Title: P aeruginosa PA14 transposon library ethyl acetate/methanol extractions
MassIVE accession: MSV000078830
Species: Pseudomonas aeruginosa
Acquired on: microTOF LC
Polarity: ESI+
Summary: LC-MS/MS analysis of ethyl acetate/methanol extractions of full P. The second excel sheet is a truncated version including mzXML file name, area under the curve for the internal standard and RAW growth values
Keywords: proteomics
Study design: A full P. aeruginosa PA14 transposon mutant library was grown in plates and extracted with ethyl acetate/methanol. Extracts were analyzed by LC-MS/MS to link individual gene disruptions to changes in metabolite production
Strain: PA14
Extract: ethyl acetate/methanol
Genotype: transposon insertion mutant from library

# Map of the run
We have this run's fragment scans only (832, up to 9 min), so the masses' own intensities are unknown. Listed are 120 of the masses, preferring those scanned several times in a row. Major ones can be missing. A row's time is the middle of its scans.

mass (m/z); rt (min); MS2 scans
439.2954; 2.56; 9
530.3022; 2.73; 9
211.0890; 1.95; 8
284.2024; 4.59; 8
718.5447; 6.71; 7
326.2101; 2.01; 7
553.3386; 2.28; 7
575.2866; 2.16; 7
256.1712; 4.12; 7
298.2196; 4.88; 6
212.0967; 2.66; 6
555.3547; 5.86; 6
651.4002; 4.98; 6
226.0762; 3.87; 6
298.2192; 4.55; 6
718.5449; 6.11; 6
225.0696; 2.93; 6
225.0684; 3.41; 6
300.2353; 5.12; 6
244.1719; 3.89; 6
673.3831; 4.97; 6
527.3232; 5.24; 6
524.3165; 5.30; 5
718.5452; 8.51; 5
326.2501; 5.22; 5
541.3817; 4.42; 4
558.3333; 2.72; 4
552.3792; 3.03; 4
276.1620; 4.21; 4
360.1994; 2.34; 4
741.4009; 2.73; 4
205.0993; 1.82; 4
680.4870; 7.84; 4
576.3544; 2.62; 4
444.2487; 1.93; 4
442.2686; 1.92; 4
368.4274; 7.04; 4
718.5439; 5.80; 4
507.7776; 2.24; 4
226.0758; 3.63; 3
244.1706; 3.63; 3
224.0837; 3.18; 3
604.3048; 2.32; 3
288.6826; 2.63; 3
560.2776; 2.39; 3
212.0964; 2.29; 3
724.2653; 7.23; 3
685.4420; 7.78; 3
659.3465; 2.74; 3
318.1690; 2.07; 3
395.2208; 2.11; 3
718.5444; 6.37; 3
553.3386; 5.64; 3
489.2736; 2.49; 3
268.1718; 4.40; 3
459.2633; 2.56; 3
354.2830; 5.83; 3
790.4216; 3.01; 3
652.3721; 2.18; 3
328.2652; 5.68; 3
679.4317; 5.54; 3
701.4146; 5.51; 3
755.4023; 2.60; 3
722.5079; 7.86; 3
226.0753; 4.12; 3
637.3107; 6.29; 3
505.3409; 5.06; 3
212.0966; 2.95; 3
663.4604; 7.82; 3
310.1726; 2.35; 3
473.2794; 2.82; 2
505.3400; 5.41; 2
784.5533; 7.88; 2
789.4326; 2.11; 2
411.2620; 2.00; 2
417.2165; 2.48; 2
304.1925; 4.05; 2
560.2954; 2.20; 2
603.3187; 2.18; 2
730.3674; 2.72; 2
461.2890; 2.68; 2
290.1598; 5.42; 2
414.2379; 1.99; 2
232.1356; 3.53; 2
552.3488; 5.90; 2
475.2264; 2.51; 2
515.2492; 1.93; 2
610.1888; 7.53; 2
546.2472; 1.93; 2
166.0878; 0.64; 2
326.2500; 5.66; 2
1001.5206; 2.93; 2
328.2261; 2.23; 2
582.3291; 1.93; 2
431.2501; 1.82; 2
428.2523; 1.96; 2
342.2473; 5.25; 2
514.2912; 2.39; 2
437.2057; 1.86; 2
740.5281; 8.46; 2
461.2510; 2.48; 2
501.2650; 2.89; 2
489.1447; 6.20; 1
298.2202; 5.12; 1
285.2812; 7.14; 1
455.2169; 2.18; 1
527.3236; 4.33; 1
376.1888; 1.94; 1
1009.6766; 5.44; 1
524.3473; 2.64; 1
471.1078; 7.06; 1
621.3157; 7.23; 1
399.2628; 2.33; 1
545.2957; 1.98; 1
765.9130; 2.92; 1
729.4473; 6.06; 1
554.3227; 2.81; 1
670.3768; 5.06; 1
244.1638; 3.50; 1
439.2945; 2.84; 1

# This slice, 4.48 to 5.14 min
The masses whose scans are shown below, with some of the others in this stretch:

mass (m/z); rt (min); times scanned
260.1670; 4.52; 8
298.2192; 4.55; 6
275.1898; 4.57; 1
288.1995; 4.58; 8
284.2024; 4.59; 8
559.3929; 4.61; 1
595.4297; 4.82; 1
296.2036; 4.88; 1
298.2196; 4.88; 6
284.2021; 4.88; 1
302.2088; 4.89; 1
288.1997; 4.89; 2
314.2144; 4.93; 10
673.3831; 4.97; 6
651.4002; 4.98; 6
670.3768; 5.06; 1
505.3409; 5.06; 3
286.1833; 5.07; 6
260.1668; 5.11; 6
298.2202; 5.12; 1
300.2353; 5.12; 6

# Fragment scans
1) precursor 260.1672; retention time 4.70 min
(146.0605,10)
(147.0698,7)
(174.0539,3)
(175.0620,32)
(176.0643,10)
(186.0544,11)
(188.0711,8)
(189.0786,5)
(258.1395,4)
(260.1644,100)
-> C16H22NO2+; most likely C16H21NO2 as [M+H]+. No structure assigned. Estimated probability 0.75.
Peak assignments:
- 260.1644 C16H22NO2+ precursor
- 188.0711 C11H10NO2+
- 174.0539 C10H8NO2+
- 146.0605 C9H8NO+
Possible structures for C16H21NO2 [M+H]+ (probability):
- 2-heptyl-3-hydroxy-4(1H)-Quinolone, CCCCCCCc1nc2ccccc2c(O)c1O (0.37)
- none of these (0.63)

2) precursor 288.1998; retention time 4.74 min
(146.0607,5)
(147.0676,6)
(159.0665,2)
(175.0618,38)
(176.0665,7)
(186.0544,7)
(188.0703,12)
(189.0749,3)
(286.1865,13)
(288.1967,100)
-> Likely magnesium adduct ion: MgC14H29N2ONa+. Estimated probability 0.58.

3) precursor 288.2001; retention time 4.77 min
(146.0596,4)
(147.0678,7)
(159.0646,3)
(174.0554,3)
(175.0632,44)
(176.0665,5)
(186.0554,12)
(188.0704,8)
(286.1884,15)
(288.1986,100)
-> Likely magnesium adduct ion: MgC14H29N2ONa+. Estimated probability 0.58.

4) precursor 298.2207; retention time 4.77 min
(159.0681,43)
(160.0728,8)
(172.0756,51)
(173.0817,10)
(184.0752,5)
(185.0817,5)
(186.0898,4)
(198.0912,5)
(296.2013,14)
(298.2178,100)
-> [M+H]+ of C20H27NO; a weak lead is CCCCCCCCC=CCc1cc(=O)c2ccccc2[nH]1 or something close to it. Estimated probability 0.52.
Peak assignments:
- 298.2178 C20H28NO+ precursor
- 198.0912 C13H12NO+
- 186.0898 C12H12NO+
- 184.0752 C12H10NO+
- 172.0756 C11H10NO+

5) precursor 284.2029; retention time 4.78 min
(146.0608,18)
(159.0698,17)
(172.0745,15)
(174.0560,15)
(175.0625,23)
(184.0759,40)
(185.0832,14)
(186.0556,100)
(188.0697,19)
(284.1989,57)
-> Likely calcium adduct ion: CaC13H30N3O+. Estimated probability 0.91.

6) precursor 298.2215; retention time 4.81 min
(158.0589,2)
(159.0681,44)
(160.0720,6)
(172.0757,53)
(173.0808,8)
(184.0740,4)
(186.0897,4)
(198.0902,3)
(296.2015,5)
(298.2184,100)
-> [M+H]+ of C20H27NO; a weak lead is CCCCCCCCC=CCc1cc(=O)c2ccccc2[nH]1 or something close to it. Estimated probability 0.53. Class: Quinolines and derivatives.
Peak assignments:
- 298.2184 C20H28NO+ precursor
- 198.0902 C13H12NO+
- 186.0897 C12H12NO+
- 172.0757 C11H10NO+
- 158.0589 C10H8NO+

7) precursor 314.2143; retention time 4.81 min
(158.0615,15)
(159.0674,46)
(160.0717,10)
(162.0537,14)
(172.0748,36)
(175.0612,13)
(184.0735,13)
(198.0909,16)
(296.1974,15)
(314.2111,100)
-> C20H28NO2+; most likely C20H27NO2 as [M+H]+. No structure assigned. Estimated probability 0.71.
Peak assignments:
- 314.2111 C20H28NO2+ precursor
- 296.1974 C20H26NO+
- 198.0909 C13H12NO+
- 172.0748 C11H10NO+
- 162.0537 C9H8NO2+
- 158.0615 C10H8NO+

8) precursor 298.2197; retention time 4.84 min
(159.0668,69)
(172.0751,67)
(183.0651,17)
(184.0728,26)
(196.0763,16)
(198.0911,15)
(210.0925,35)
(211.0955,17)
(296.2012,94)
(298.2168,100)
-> Ion formula probably C20H28NO+. A better scan would help confirm this.

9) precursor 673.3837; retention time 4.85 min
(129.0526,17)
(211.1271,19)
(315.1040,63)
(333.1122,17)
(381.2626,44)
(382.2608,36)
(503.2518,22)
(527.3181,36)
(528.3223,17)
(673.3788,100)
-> [M+Na]+ of C32H58O13; a weak lead is Rha-Rha-C10-C10, CCCCCCCC(CC(=O)O)OC(=O)CC(CCCCCCC)OC1OC(C)C(O)C(O)C1OC1OC(C)C(O)C(O)C1O or something close to it. Estimated probability 0.61. Class: Fatty Acyls. A better scan would help confirm this.
Peak assignments:
- 673.3788 C32H58NaO13+ precursor
- 527.3181 C26H48NaO9+
- 129.0526 C4H10NaO3+

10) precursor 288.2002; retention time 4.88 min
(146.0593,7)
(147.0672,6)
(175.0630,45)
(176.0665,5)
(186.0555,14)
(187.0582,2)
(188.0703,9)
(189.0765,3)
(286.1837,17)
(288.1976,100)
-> Likely calcium adduct ion: CaC17H30N+. Estimated probability 0.56.

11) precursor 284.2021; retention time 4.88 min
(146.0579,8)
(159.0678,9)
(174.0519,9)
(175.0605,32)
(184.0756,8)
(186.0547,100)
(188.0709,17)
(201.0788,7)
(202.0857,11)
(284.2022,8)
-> Likely calcium adduct ion: CaC13H30N3O+. Estimated probability 0.91.

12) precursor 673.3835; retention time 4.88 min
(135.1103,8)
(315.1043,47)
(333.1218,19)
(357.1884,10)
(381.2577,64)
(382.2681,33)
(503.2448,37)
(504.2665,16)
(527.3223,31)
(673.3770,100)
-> [M+Na]+ of C32H58O13; a weak lead is Rha-Rha-C10-C10, CCCCCCCC(CC(=O)O)OC(=O)CC(CCCCCCC)OC1OC(C)C(O)C(O)C1OC1OC(C)C(O)C(O)C1O or something close to it. Estimated probability 0.60.
Peak assignments:
- 673.3770 C32H58NaO13+ precursor
- 381.2577 C20H38NaO5+

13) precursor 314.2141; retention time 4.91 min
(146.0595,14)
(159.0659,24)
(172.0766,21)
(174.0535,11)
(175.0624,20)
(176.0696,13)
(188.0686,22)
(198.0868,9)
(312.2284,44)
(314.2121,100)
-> Ion formula probably C20H28NO2+. A better scan would help confirm this. Estimated probability 0.83.
Peak assignments:
- 314.2121 C20H28NO2+ precursor
- 188.0686 C11H10NO2+
- 176.0696 C10H10NO2+
- 174.0535 C10H8NO2+
- 172.0766 C11H10NO+
- 146.0595 C9H8NO+
Possible structures for C20H27NO2 [M+H]+ (probability):
- 1-methoxy-3-methyl-2-[(E)-non-2-enyl]quinolin-4-one, CCCCCCC=CCc1c(C)c(=O)c2ccccc2n1OC (0.08)
- 1-hydroxy-2-[(Z)-undec-4-enyl]quinolin-4-one, CCCCCCC=CCCCc1cc(=O)c2ccccc2n1O (0.05)
- 2-((Z)-undec-4'-enyl)-4-hydroxyquinoline N-oxide, CCCCCCC=CCCCc1cc(O)c2ccccc2[n+]1[O-] (0.03)
- none of these (0.84)

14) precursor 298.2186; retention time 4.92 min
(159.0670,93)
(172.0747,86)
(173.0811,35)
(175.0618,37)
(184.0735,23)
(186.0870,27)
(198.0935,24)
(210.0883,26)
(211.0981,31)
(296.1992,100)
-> Ion formula probably C20H28NO+. A better scan would help confirm this.

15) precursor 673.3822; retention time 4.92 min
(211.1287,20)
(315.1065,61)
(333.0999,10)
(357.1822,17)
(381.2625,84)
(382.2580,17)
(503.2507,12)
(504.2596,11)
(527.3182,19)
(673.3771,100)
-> Ion formula probably C32H58NaO13+. Estimated probability 0.56.
Peak assignments:
- 673.3771 C32H58NaO13+ precursor
- 527.3182 C26H48NaO9+
- 211.1287 C10H20NaO3+
Possible structures for C32H58O13 [M+Na]+ (probability):
- Rha-Rha-C10-C10, CCCCCCCC(CC(=O)O)OC(=O)CC(CCCCCCC)OC1OC(C)C(O)C(O)C1OC1OC(C)C(O)C(O)C1O (0.39)
- CCCCCCCC(CC(=O)O)OC(=O)CC(CCCCCCC)OC1(OC2OC(C)C(O)C(O)C2O)COC(C)C(O)C1O (0.03)
- CCCCCCCC(CC(=O)O)OC(=O)CC(CCCCCCC)OC1OC(C)C(O)C(OC2OC(C)C(O)C(O)C2O)C1O (0.03)
- none of these (0.55)

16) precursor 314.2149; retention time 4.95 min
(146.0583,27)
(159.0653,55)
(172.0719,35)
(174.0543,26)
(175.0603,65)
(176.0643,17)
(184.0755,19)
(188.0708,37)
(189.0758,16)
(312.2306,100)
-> Ion formula probably C20H28NO2+. A better scan would help confirm this.

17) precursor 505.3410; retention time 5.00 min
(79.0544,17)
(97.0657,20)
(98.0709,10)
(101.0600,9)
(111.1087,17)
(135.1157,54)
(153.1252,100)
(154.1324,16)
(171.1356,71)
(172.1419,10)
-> Likely Rha-C10-C10, CCCCCCCC(CC(=O)O)OC(=O)CC(CCCCCCC)OC1OC(C)C(O)C(O)C1O or a close isomer (C26H48O9, [M+H]+). Much of the strong signal is not assigned to this ion.

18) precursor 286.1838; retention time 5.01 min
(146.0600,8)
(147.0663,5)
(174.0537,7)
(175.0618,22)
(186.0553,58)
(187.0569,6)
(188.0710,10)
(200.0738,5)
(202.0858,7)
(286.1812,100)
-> Likely calcium adduct ion: CaC15H29NNa+. Estimated probability 0.79.

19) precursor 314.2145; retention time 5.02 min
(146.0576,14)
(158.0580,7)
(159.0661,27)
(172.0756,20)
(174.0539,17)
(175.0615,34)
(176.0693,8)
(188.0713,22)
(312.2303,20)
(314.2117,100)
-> C20H28NO2+; most likely C20H27NO2 as [M+H]+. No structure assigned. Estimated probability 0.88.
Peak assignments:
- 314.2117 C20H28NO2+ precursor
- 188.0713 C11H10NO2+
- 176.0693 C10H10NO2+
- 174.0539 C10H8NO2+
- 172.0756 C11H10NO+
Possible structures for C20H27NO2 [M+H]+ (probability):
- 1-hydroxy-2-[(Z)-undec-4-enyl]quinolin-4-one, CCCCCCC=CCCCc1cc(=O)c2ccccc2n1O (0.27)
- 1-methoxy-3-methyl-2-[(E)-non-2-enyl]quinolin-4-one, CCCCCCC=CCc1c(C)c(=O)c2ccccc2n1OC (0.04)
- none of these (0.69)

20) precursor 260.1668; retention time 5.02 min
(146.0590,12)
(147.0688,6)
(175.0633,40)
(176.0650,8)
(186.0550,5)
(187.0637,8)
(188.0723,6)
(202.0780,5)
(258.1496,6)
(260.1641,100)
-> C16H22NO2+; most likely C16H21NO2 as [M+H]+. No structure assigned. Estimated probability 0.75.
Peak assignments:
- 260.1641 C16H22NO2+ precursor
- 188.0723 C11H10NO2+
- 146.0590 C9H8NO+
Possible structures for C16H21NO2 [M+H]+ (probability):
- 2-heptyl-3-hydroxy-4(1H)-Quinolone, CCCCCCCc1nc2ccccc2c(O)c1O (0.25)
- none of these (0.75)

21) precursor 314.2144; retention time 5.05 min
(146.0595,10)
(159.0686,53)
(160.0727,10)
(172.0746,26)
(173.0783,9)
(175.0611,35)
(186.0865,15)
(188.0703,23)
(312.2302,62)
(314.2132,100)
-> Ion formula probably C20H28NO2+. Estimated probability 0.74.
Peak assignments:
- 314.2132 C20H28NO2+ precursor
- 188.0703 C11H10NO2+
- 172.0746 C11H10NO+
- 146.0595 C9H8NO+
Possible structures for C20H27NO2 [M+H]+ (probability):
- 1-hydroxy-2-[(Z)-undec-4-enyl]quinolin-4-one, CCCCCCC=CCCCc1cc(=O)c2ccccc2n1O (0.07)
- 1-methoxy-3-methyl-2-[(E)-non-2-enyl]quinolin-4-one, CCCCCCC=CCc1c(C)c(=O)c2ccccc2n1OC (0.05)
- none of these (0.88)

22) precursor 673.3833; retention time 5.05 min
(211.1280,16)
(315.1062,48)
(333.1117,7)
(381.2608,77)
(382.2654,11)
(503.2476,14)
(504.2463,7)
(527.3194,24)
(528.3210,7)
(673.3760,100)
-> [M+Na]+ of C32H58O13; a weak lead is Rha-Rha-C10-C10, CCCCCCCC(CC(=O)O)OC(=O)CC(CCCCCCC)OC1OC(C)C(O)C(O)C1OC1OC(C)C(O)C(O)C1O or something close to it. Estimated probability 0.63.
Peak assignments:
- 673.3760 C32H58NaO13+ precursor
- 527.3194 C26H48NaO9+
- 211.1280 C10H20NaO3+

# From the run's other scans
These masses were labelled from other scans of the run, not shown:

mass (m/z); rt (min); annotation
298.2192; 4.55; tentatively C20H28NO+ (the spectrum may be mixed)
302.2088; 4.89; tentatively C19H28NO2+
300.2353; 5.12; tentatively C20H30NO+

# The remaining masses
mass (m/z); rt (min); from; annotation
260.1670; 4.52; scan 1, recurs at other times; probably C16H21NO2 [M+H]+ (perhaps background, or a peak's tail)
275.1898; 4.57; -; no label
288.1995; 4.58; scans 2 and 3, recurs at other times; probably a magnesium adduct ion (perhaps background, or a peak's tail)
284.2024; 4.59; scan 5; probably a calcium adduct ion
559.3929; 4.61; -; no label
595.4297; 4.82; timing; probably [2M+H]+ of the molecule that gives 298.2196 (tentatively CCCCCCCCC=CCc1cc(=O)c2ccccc2[nH]1 or an isomer)
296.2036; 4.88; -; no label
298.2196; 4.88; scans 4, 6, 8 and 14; tentatively CCCCCCCCC=CCc1cc(=O)c2ccccc2[nH]1 or an isomer, C20H27NO [M+H]+
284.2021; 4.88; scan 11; probably a calcium adduct ion
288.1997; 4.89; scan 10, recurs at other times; probably a calcium adduct ion (perhaps background, or a peak's tail)
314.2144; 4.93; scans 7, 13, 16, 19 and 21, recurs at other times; probably C20H27NO2 [M+H]+ (perhaps background, or a peak's tail)
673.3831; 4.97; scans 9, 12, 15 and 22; tentatively Rha-Rha-C10-C10 or an isomer, C32H58O13 [M+Na]+
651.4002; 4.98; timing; probably [M+H]+ of the molecule that gives 673.3831 (tentatively Rha-Rha-C10-C10 or an isomer)
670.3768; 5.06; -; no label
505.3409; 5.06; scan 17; likely Rha-C10-C10 or an isomer, C26H48O9 [M+H]+ (the spectrum may be mixed)
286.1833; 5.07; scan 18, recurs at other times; probably a calcium adduct ion (perhaps background, or a peak's tail)
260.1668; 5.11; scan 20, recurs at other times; probably C16H21NO2 [M+H]+ (perhaps background, or a peak's tail)
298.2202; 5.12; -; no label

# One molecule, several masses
- At 4.88 min, 2 masses probably come from one molecule, tentatively CCCCCCCCC=CCc1cc(=O)c2ccccc2[nH]1 or an isomer (C20H27NO): 298.2196 [M+H]+ and 595.4297 [2M+H]+.
- At 4.97 min, 2 masses probably come from one molecule, tentatively Rha-Rha-C10-C10 or an isomer (C32H58O13): 673.3831 [M+Na]+ and 651.4002 [M+H]+.